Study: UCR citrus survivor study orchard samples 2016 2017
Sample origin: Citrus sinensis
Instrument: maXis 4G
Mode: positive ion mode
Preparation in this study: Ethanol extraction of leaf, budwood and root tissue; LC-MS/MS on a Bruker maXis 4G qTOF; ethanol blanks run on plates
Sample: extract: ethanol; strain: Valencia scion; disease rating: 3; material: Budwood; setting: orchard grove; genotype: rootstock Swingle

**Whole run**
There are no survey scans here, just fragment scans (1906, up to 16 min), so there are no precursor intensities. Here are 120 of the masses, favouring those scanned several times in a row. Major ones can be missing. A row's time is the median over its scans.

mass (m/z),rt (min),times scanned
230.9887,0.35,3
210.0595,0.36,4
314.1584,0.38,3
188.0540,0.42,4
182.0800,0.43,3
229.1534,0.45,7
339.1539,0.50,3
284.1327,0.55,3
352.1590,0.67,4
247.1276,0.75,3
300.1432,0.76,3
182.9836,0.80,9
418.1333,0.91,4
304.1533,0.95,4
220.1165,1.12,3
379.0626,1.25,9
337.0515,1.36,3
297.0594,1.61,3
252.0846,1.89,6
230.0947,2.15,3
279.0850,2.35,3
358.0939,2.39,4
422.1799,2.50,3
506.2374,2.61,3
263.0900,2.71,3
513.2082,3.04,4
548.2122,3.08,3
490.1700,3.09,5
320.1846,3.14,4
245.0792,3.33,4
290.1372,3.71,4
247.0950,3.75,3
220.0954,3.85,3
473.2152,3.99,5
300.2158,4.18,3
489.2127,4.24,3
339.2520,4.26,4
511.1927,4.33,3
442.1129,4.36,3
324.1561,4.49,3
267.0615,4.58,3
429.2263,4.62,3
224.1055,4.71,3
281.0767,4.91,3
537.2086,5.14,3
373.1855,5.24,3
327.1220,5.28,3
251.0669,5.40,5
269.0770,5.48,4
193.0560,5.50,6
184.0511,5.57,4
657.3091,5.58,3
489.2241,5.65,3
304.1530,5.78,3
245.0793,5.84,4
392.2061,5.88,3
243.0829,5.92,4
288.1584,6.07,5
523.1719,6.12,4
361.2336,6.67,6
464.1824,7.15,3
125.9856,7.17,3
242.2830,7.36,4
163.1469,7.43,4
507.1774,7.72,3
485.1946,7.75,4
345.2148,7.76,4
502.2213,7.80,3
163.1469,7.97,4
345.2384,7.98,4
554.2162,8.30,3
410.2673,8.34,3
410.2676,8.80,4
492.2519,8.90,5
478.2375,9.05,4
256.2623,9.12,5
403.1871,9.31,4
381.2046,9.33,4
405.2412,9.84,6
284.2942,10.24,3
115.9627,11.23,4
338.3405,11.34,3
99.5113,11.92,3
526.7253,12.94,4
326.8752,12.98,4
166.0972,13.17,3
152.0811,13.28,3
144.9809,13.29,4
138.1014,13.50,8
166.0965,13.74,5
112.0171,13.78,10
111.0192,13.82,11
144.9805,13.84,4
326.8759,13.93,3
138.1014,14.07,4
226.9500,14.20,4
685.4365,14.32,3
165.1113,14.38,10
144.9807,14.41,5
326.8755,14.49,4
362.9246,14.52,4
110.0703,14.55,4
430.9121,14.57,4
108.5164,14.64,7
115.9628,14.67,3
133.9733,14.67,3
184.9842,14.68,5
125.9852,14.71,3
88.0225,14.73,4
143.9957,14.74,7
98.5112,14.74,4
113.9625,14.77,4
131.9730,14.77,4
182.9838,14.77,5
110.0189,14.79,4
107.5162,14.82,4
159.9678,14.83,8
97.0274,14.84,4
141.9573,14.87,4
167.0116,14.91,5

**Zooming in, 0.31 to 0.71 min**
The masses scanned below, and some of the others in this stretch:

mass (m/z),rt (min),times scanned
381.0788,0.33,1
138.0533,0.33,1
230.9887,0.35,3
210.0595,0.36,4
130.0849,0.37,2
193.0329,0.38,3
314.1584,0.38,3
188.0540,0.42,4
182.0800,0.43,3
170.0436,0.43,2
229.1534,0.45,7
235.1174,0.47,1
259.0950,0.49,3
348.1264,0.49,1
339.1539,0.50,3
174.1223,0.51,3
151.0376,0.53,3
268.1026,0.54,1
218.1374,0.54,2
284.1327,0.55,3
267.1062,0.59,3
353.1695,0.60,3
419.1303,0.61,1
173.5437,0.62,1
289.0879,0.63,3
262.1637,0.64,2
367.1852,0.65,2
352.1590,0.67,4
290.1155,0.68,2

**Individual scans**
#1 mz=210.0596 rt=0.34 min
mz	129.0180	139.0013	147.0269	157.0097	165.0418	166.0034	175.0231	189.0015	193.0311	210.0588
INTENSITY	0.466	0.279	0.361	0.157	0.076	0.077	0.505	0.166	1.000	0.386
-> Likely Citric acid, O=C(O)CC(O)(CC(=O)O)C(=O)O (C6H8O7, [M+NH4]+). (p = 0.77). Class: Carboxylic acids and derivatives.
Assigned peaks:
m/z 210.0588 C6H12NO7+ precursor
m/z 193.0311 C6H9O7+ (NH3 lost)
m/z 175.0231 C6H7O6+ (H2O + NH3 lost)
m/z 147.0269 C5H7O5+ (CH5NO2 lost)
m/z 129.0180 C5H5O4+
Possible structures for C6H8O7 [M+NH4]+ (probability):
0.77 Citric acid, O=C(O)CC(O)(CC(=O)O)C(=O)O
0.03 Isocitric acid, O=C(O)CC(C(=O)O)C(O)C(=O)O
0.20 none of these

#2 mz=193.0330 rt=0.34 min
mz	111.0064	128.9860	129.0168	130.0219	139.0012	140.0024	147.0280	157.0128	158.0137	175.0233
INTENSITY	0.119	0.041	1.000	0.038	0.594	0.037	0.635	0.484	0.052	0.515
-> Appears at about the same time as scan 1, and the two masses fit one molecule, C6H8O7, as [M+NH4]+ there and [M+H]+ here. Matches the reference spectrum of Citric acid. Formula C6H8O7, ion [M+H]+, structure O=C(O)CC(O)(CC(=O)O)C(=O)O. Belongs to Organic acids and derivatives > Carboxylic acids and derivatives.
Assigned peaks:
m/z 175.0233 C6H7O6+ (H2O lost)
m/z 157.0128 C6H5O5+ (2 H2O lost)
m/z 147.0280 C5H7O5+ (CH2O2 lost)
m/z 129.0168 C5H5O4+ (CH2O2 + H2O lost)
m/z 111.0064 C5H3O3+

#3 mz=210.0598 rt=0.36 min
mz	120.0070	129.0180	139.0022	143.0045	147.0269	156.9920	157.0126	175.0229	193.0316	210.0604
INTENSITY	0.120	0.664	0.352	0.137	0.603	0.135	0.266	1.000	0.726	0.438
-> Likely Citric acid, O=C(O)CC(O)(CC(=O)O)C(=O)O (C6H8O7, [M+NH4]+). (p = 0.78).
Assigned peaks:
m/z 210.0604 C6H12NO7+ precursor
m/z 193.0316 C6H9O7+ (NH3 lost)
m/z 175.0229 C6H7O6+ (H2O + NH3 lost)
m/z 157.0126 C6H5O5+ (2 H2O + NH3 lost)
m/z 147.0269 C5H7O5+ (CH5NO2 lost)
m/z 129.0180 C5H5O4+
Possible structures for C6H8O7 [M+NH4]+ (probability):
0.78 Citric acid, O=C(O)CC(O)(CC(=O)O)C(=O)O
0.03 Isocitric acid, O=C(O)CC(C(=O)O)C(O)C(=O)O
0.19 none of these

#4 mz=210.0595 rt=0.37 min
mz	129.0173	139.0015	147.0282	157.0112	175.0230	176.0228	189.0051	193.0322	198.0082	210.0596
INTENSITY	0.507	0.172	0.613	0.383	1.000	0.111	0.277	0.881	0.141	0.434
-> Likely Citric acid, O=C(O)CC(O)(CC(=O)O)C(=O)O (C6H8O7, [M+NH4]+). (p = 0.78). Class: Carboxylic acids and derivatives.
Assigned peaks:
m/z 210.0596 C6H12NO7+ precursor
m/z 193.0322 C6H9O7+ (NH3 lost)
m/z 175.0230 C6H7O6+ (H2O + NH3 lost)
m/z 157.0112 C6H5O5+ (2 H2O + NH3 lost)
m/z 147.0282 C5H7O5+ (CH5NO2 lost)
m/z 129.0173 C5H5O4+
Possible structures for C6H8O7 [M+NH4]+ (probability):
0.78 Citric acid, O=C(O)CC(O)(CC(=O)O)C(=O)O
0.03 Isocitric acid, O=C(O)CC(C(=O)O)C(O)C(=O)O
0.19 none of these

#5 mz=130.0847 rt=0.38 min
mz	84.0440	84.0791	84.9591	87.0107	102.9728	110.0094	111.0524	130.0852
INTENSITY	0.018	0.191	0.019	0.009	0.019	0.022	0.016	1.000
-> Losses from the precursor: CH2O2 to 84.0791. Fragments with one fitting formula: 84.0791 C5H10N+, 84.0440 C4H6NO+. Often a marker: 84.0791 (lysine or pipecolate immonium); isomers are possible.

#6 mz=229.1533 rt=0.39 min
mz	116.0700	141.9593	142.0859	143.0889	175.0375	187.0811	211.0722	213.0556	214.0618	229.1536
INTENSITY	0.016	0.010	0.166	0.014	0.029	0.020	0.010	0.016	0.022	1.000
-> Ion formula probably C11H21N2O3+. This scan alone may not settle the call. (p = 0.84).
Assigned peaks:
m/z 229.1536 C11H21N2O3+ precursor
m/z 142.0859 C7H12NO2+ (C4H9NO lost)
m/z 116.0700 C5H10NO2+

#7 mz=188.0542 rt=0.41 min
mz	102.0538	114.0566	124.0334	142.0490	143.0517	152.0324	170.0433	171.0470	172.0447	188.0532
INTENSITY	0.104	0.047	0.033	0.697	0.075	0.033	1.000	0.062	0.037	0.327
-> The ion is C7H10NO5+. This scan alone may not settle the call. (p = 0.95).
Assigned peaks:
m/z 188.0532 C7H10NO5+ precursor
m/z 170.0433 C7H8NO4+ (H2O lost)
m/z 142.0490 C6H8NO3+ (CH2O2 lost)
m/z 102.0538 C4H8NO2+ (C3H2O3 lost)

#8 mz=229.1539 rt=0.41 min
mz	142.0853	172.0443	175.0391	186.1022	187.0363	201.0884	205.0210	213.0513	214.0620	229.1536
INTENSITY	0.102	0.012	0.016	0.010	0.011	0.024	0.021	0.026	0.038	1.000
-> Ion formula probably C11H21N2O3+. This scan alone may not settle the call.

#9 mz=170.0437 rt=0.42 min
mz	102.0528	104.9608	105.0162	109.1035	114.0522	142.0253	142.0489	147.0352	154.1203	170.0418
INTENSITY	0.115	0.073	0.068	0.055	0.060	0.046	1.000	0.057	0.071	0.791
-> Candidate ion formulas, none certain: C7H8NO4+ 0.68. Top candidate: [M+H]+ of C7H7NO4. Assuming C7H8NO4+: fragments: 142.0489 C6H8NO3+, 105.0162 C3H5O4+. Losses from the precursor: CO to 142.0489.

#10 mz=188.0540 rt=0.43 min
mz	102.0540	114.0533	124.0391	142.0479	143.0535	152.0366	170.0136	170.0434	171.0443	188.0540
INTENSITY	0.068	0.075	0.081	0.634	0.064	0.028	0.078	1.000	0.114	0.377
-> The ion is C7H10NO5+. (p = 1.00). Class: Carboxylic acids and derivatives.
Assigned peaks:
m/z 188.0540 C7H10NO5+ precursor
m/z 170.0434 C7H8NO4+ (H2O lost)
m/z 142.0479 C6H8NO3+ (CH2O2 lost)
m/z 124.0391 C6H6NO2+ (CH2O2 + H2O lost)
m/z 114.0533 C5H8NO2+ (C2H2O3 lost)
m/z 102.0540 C4H8NO2+ (C3H2O3 lost)
Possible structures for C7H9NO5 [M+H]+ (probability):
0.24 Macpca, O=C(O)CC(=O)NC1(C(=O)O)CC1
0.76 none of these

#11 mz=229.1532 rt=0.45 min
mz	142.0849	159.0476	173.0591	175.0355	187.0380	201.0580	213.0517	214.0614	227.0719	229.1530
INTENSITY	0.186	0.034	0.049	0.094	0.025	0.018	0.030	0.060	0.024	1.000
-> Ion formula probably C11H21N2O3+. This scan alone may not settle the call.

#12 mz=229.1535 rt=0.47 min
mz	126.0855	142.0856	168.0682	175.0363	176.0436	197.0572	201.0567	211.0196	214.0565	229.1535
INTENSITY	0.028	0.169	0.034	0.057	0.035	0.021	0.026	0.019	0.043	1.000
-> Ion formula probably C11H21N2O3+. This scan alone may not settle the call.

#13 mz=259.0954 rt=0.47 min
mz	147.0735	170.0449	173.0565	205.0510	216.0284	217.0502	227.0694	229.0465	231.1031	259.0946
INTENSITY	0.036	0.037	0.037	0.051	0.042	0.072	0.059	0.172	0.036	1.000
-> Ion formula probably C15H15O4+.

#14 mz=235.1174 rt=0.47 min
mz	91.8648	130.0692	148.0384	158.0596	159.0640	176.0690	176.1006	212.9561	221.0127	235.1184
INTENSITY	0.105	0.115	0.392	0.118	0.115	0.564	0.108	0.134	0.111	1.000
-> Candidate ion formulas, none certain: C11H15N4O2+ 0.29.

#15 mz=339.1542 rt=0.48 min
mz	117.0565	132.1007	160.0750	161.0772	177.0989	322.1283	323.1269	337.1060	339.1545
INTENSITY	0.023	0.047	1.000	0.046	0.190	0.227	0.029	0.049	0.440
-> Ion C16H23N2O6+, likely [M+H]+ of C16H22N2O6; structure open. (p = 0.98).
Assigned peaks:
m/z 339.1545 C16H23N2O6+ precursor
m/z 322.1283 C16H20NO6+ (NH3 lost)
m/z 160.0750 C10H10NO+
m/z 132.1007 C6H14NO2+
Possible structures for C16H22N2O6 [M+H]+ (probability):
0.09 NCCc1c[nH]c2ccc(OC3OC(CO)C(O)C(O)C3O)cc12 (in silico)
0.03 NCCc1cn(C2CC(O)C(O)C(O)(CO)O2)c2ccc(O)cc12
0.03 NCCc1c[nH]c2cc(OC3OC(CO)C(O)C(O)C3O)ccc12 (in silico)
0.85 none of these

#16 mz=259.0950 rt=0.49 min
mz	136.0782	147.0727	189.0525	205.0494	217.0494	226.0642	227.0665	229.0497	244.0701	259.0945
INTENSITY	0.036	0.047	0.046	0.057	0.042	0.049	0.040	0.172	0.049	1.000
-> Ion formula probably C15H15O4+.

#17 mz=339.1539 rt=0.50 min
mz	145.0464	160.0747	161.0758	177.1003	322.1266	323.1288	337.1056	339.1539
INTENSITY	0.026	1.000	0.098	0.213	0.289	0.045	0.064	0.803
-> Ion C16H23N2O6+, likely [M+H]+ of C16H22N2O6; structure open. (p = 0.98).
Assigned peaks:
m/z 339.1539 C16H23N2O6+ precursor
m/z 322.1266 C16H20NO6+ (NH3 lost)
m/z 177.1003 C10H13N2O+
m/z 160.0747 C10H10NO+
Possible structures for C16H22N2O6 [M+H]+ (probability):
0.09 NCCc1c[nH]c2ccc(OC3OC(CO)C(O)C(O)C3O)cc12 (in silico)
0.03 NCCc1cn(C2CC(O)C(O)C(O)(CO)O2)c2ccc(O)cc12
0.03 NCCc1c[nH]c2cc(OC3OC(CO)C(O)C(O)C3O)ccc12 (in silico)
0.85 none of these

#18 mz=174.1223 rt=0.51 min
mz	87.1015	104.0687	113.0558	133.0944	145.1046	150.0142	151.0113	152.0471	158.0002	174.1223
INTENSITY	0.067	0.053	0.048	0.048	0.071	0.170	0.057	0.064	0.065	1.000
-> Fragments with one fitting formula: 104.0687 C4H10NO2+.

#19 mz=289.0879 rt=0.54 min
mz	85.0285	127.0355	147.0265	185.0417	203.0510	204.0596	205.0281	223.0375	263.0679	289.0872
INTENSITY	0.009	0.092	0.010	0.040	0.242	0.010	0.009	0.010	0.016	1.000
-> Ion C10H18NaO8+, likely [M+Na]+ of C10H18O8; structure open. (p = 0.96). Class: Organooxygen compounds.
Assigned peaks:
m/z 289.0872 C10H18NaO8+ precursor
m/z 203.0510 C6H12NaO6+ (C4H6O2 lost)
m/z 127.0355 C4H8NaO3+
Possible structures for C10H18O8 [M+Na]+ (probability):
0.46 CC(C)(OC1OC(CO)C(O)C(O)C1O)C(=O)O
0.04 CC(C)(O)C(=O)OC1OC(CO)C(O)C(O)C1O (in silico)
0.50 none of these

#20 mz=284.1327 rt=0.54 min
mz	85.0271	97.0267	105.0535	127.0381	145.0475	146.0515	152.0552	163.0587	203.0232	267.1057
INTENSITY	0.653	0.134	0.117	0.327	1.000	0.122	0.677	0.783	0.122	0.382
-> Comes out with scan 19, and together they fit one molecule, C10H18O8, as [M+Na]+ there and [M+NH4]+ here. That would make the ion C10H22NO8+.
Assigned peaks:
m/z 267.1057 C10H19O8+ (NH3 lost)
m/z 163.0587 C6H11O5+
m/z 152.0552 C4H10NO5+
m/z 145.0475 C6H9O4+
m/z 127.0381 C6H7O3+
m/z 105.0535 C4H9O3+
m/z 97.0267 C5H5O2+
m/z 85.0271 C4H5O2+

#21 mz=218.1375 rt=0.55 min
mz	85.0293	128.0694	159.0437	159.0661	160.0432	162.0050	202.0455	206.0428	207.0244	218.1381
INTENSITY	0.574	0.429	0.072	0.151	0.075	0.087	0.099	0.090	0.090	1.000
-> The ion is C10H20NO4+.

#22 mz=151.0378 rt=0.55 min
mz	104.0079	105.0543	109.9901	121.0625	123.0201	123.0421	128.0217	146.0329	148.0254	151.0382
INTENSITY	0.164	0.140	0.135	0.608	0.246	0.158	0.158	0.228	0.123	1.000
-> Ion formula probably C8H7O3+. This scan alone may not settle the call. Much of the strong signal is not assigned to this ion.

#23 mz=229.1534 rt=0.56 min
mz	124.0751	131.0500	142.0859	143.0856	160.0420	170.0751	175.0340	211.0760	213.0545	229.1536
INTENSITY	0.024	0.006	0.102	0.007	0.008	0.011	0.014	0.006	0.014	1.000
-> Ion formula probably C11H21N2O3+. (p = 0.86).
Assigned peaks:
m/z 229.1536 C11H21N2O3+ precursor
m/z 142.0859 C7H12NO2+ (C4H9NO lost)
m/z 124.0751 C7H10NO+

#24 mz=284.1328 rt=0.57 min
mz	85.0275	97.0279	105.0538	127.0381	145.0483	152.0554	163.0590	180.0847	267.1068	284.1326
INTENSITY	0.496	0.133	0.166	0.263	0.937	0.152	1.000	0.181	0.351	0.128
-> Appears at about the same time as scan 19, and the two masses fit one molecule, C10H18O8, as [M+Na]+ there and [M+NH4]+ here. The ion is then C10H22NO8+.
Assigned peaks:
m/z 284.1326 C10H22NO8+ precursor
m/z 267.1068 C10H19O8+ (NH3 lost)
m/z 180.0847 C6H14NO5+
m/z 163.0590 C6H11O5+
m/z 152.0554 C4H10NO5+
m/z 145.0483 C6H9O4+
m/z 127.0381 C6H7O3+
m/z 105.0538 C4H9O3+
m/z 97.0279 C5H5O2+
m/z 85.0275 C4H5O2+

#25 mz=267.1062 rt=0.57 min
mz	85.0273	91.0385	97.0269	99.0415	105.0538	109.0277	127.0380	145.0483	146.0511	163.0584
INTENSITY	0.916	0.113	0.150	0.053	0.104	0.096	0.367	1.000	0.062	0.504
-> Appears at about the same time as scan 19, and the two masses fit one molecule, C10H18O8, as [M+Na]+ there and [M+H]+ here. The ion is then C10H19O8+.
Assigned peaks:
m/z 163.0584 C6H11O5+
m/z 145.0483 C6H9O4+
m/z 127.0380 C6H7O3+
m/z 109.0277 C6H5O2+
m/z 105.0538 C4H9O3+
m/z 97.0269 C5H5O2+
m/z 91.0385 C3H7O3+
m/z 85.0273 C4H5O2+

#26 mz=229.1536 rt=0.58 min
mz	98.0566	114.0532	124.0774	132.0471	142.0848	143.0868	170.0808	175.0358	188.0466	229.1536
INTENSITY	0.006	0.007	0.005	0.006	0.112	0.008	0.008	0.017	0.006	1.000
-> Ion formula probably C11H21N2O3+. (p = 0.86).
Assigned peaks:
m/z 229.1536 C11H21N2O3+ precursor
m/z 170.0808 C8H12NO3+ (C3H9N lost)
m/z 142.0848 C7H12NO2+ (C4H9NO lost)
m/z 114.0532 C5H8NO2+

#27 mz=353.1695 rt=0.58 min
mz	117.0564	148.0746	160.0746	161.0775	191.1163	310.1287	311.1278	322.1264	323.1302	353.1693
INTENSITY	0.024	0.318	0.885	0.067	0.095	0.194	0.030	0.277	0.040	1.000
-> Tentatively CNCCc1c[nH]c2ccc(OC3OC(CO)C(O)C(O)C3O)cc12 or a related isomer (C17H24N2O6, [M+H]+). (p = 0.64).
Assigned peaks:
m/z 353.1693 C17H25N2O6+ precursor
m/z 322.1264 C16H20NO6+ (CH5N lost)
m/z 310.1287 C15H20NO6+ (C2H5N lost)
m/z 191.1163 C11H15N2O+
m/z 160.0746 C10H10NO+
m/z 148.0746 C9H10NO+

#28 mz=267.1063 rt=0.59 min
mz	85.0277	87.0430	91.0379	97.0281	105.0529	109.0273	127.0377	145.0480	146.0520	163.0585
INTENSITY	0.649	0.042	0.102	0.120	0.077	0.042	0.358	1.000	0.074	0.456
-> Appears at about the same time as scan 19, and the two masses fit one molecule, C10H18O8, as [M+Na]+ there and [M+H]+ here. So this ion is probably C10H19O8+.
Assigned peaks:
m/z 163.0585 C6H11O5+
m/z 145.0480 C6H9O4+
m/z 127.0377 C6H7O3+
m/z 109.0273 C6H5O2+
m/z 105.0529 C4H9O3+
m/z 97.0281 C5H5O2+
m/z 91.0379 C3H7O3+
m/z 87.0430 C4H7O2+
m/z 85.0277 C4H5O2+

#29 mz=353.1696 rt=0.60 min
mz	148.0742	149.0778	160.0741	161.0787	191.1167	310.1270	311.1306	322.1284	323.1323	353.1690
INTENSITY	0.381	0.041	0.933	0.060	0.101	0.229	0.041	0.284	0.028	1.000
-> Tentatively CNCCc1c[nH]c2ccc(OC3OC(CO)C(O)C(O)C3O)cc12 or a related isomer (C17H24N2O6, [M+H]+). (p = 0.64). Class: Organooxygen compounds.
Assigned peaks:
m/z 353.1690 C17H25N2O6+ precursor
m/z 322.1284 C16H20NO6+ (CH5N lost)
m/z 310.1270 C15H20NO6+ (C2H5N lost)
m/z 191.1167 C11H15N2O+
m/z 160.0741 C10H10NO+
m/z 148.0742 C9H10NO+

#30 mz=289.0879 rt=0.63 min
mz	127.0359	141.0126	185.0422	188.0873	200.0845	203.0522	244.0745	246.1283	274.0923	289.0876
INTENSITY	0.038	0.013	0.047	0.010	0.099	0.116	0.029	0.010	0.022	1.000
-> Ion C10H18NaO8+, likely [M+Na]+ of C10H18O8; structure open. (p = 0.94).
Assigned peaks:
m/z 289.0876 C10H18NaO8+ precursor
m/z 127.0359 C4H8NaO3+
Possible structures for C10H18O8 [M+Na]+ (probability):
0.18 CC(C)(OC1OC(CO)C(O)C(O)C1O)C(=O)O
0.82 none of these

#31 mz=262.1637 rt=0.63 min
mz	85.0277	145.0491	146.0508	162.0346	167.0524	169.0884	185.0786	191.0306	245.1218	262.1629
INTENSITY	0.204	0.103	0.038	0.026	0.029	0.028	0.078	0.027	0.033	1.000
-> Ion formula probably C12H24NO5+. This scan alone may not settle the call. (p = 0.79).
Assigned peaks:
m/z 262.1629 C12H24NO5+ precursor
m/z 185.0786 C9H13O4+
m/z 145.0491 C6H9O4+
m/z 85.0277 C4H5O2+

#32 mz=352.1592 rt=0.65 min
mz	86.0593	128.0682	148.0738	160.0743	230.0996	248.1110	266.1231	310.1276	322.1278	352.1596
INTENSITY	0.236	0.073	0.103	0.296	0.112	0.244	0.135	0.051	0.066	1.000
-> Fragments with one fitting formula: 86.0593 C4H8NO+.

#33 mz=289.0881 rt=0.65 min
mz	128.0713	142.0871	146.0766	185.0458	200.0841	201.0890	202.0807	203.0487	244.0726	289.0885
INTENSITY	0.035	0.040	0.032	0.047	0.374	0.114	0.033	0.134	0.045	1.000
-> The ion is C10H18NaO8+. This scan alone may not settle the call.

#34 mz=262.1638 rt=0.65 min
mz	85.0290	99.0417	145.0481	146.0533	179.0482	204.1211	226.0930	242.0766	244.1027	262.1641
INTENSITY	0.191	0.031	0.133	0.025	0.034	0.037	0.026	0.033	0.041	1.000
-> Level 3: CAR 5:0;O | C12H23NO5 | [M+H]+.
Assigned peaks:
m/z 262.1641 C12H24NO5+ precursor
m/z 204.1211 C9H18NO4+ (C3H6O lost)
m/z 145.0481 C6H9O4+
m/z 85.0290 C4H5O2+

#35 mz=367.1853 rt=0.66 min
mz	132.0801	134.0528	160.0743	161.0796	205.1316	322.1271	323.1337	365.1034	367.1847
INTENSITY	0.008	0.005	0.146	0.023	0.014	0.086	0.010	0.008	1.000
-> Tentatively CN(C)CCc1c[nH]c2ccc(OC3OC(CO)C(O)C(O)C3O)cc12 or a related isomer (C18H26N2O6, [M+H]+). (p = 0.54).
Assigned peaks:
m/z 367.1847 C18H27N2O6+ precursor
m/z 322.1271 C16H20NO6+ (C2H7N lost)
m/z 205.1316 C12H17N2O+
m/z 160.0743 C10H10NO+
m/z 132.0801 C9H10N+

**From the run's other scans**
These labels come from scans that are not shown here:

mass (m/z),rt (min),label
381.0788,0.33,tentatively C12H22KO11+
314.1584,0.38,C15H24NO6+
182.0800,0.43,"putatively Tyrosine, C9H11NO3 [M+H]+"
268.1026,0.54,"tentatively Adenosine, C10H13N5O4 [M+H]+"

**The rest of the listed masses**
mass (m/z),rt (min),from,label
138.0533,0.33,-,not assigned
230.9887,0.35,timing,probably [M+K]+ of the molecule that gives 193.0329 (putatively Citric acid)
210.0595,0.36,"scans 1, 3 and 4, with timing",probably [M+NH4]+ of the molecule that gives 193.0329 (putatively Citric acid)
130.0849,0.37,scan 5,not assigned
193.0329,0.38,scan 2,"putatively Citric acid, C6H8O7 [M+H]+"
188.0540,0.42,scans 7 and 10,probably C7H10NO5+
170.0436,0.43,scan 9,not assigned
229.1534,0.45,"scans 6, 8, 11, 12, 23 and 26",tentatively C11H21N2O3+
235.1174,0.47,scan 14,not assigned
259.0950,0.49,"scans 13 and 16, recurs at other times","tentatively C15H15O4+ (perhaps background, or a peak's tail)"
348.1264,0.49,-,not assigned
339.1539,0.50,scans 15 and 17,probably C16H22N2O6 [M+H]+
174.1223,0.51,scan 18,not assigned
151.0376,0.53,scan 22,tentatively C8H7O3+ (the spectrum may be mixed)
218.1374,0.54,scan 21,probably C10H20NO4+
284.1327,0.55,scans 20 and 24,probably C10H18O8 [M+NH4]+
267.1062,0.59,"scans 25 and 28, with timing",probably [M+H]+ of the molecule that gives 284.1327 (C10H18O8)
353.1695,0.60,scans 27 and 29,"tentatively CNCCc1c[nH]c2ccc(OC3OC(CO)C(O)C(O)C3O)cc12 or an isomer, C17H24N2O6 [M+H]+"
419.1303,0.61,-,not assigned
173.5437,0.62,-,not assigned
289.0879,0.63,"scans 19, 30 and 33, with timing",probably [M+Na]+ of the molecule that gives 284.1327 (C10H18O8)
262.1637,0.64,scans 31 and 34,"CAR 5:0;O, C12H23NO5 [M+H]+"
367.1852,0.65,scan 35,"tentatively CN(C)CCc1c[nH]c2ccc(OC3OC(CO)C(O)C(O)C3O)cc12 or an isomer, C18H26N2O6 [M+H]+"
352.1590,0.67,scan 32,not assigned
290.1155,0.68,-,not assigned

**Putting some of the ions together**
- At 0.38 min, 3 masses probably come from one molecule, putatively Citric acid (C6H8O7): 193.0329 [M+H]+, 210.0595 [M+NH4]+ and 230.9887 [M+K]+.
- At 0.55 min, 3 masses probably come from one molecule, C10H18O8: 284.1327 [M+NH4]+, 267.1062 [M+H]+ and 289.0879 [M+Na]+.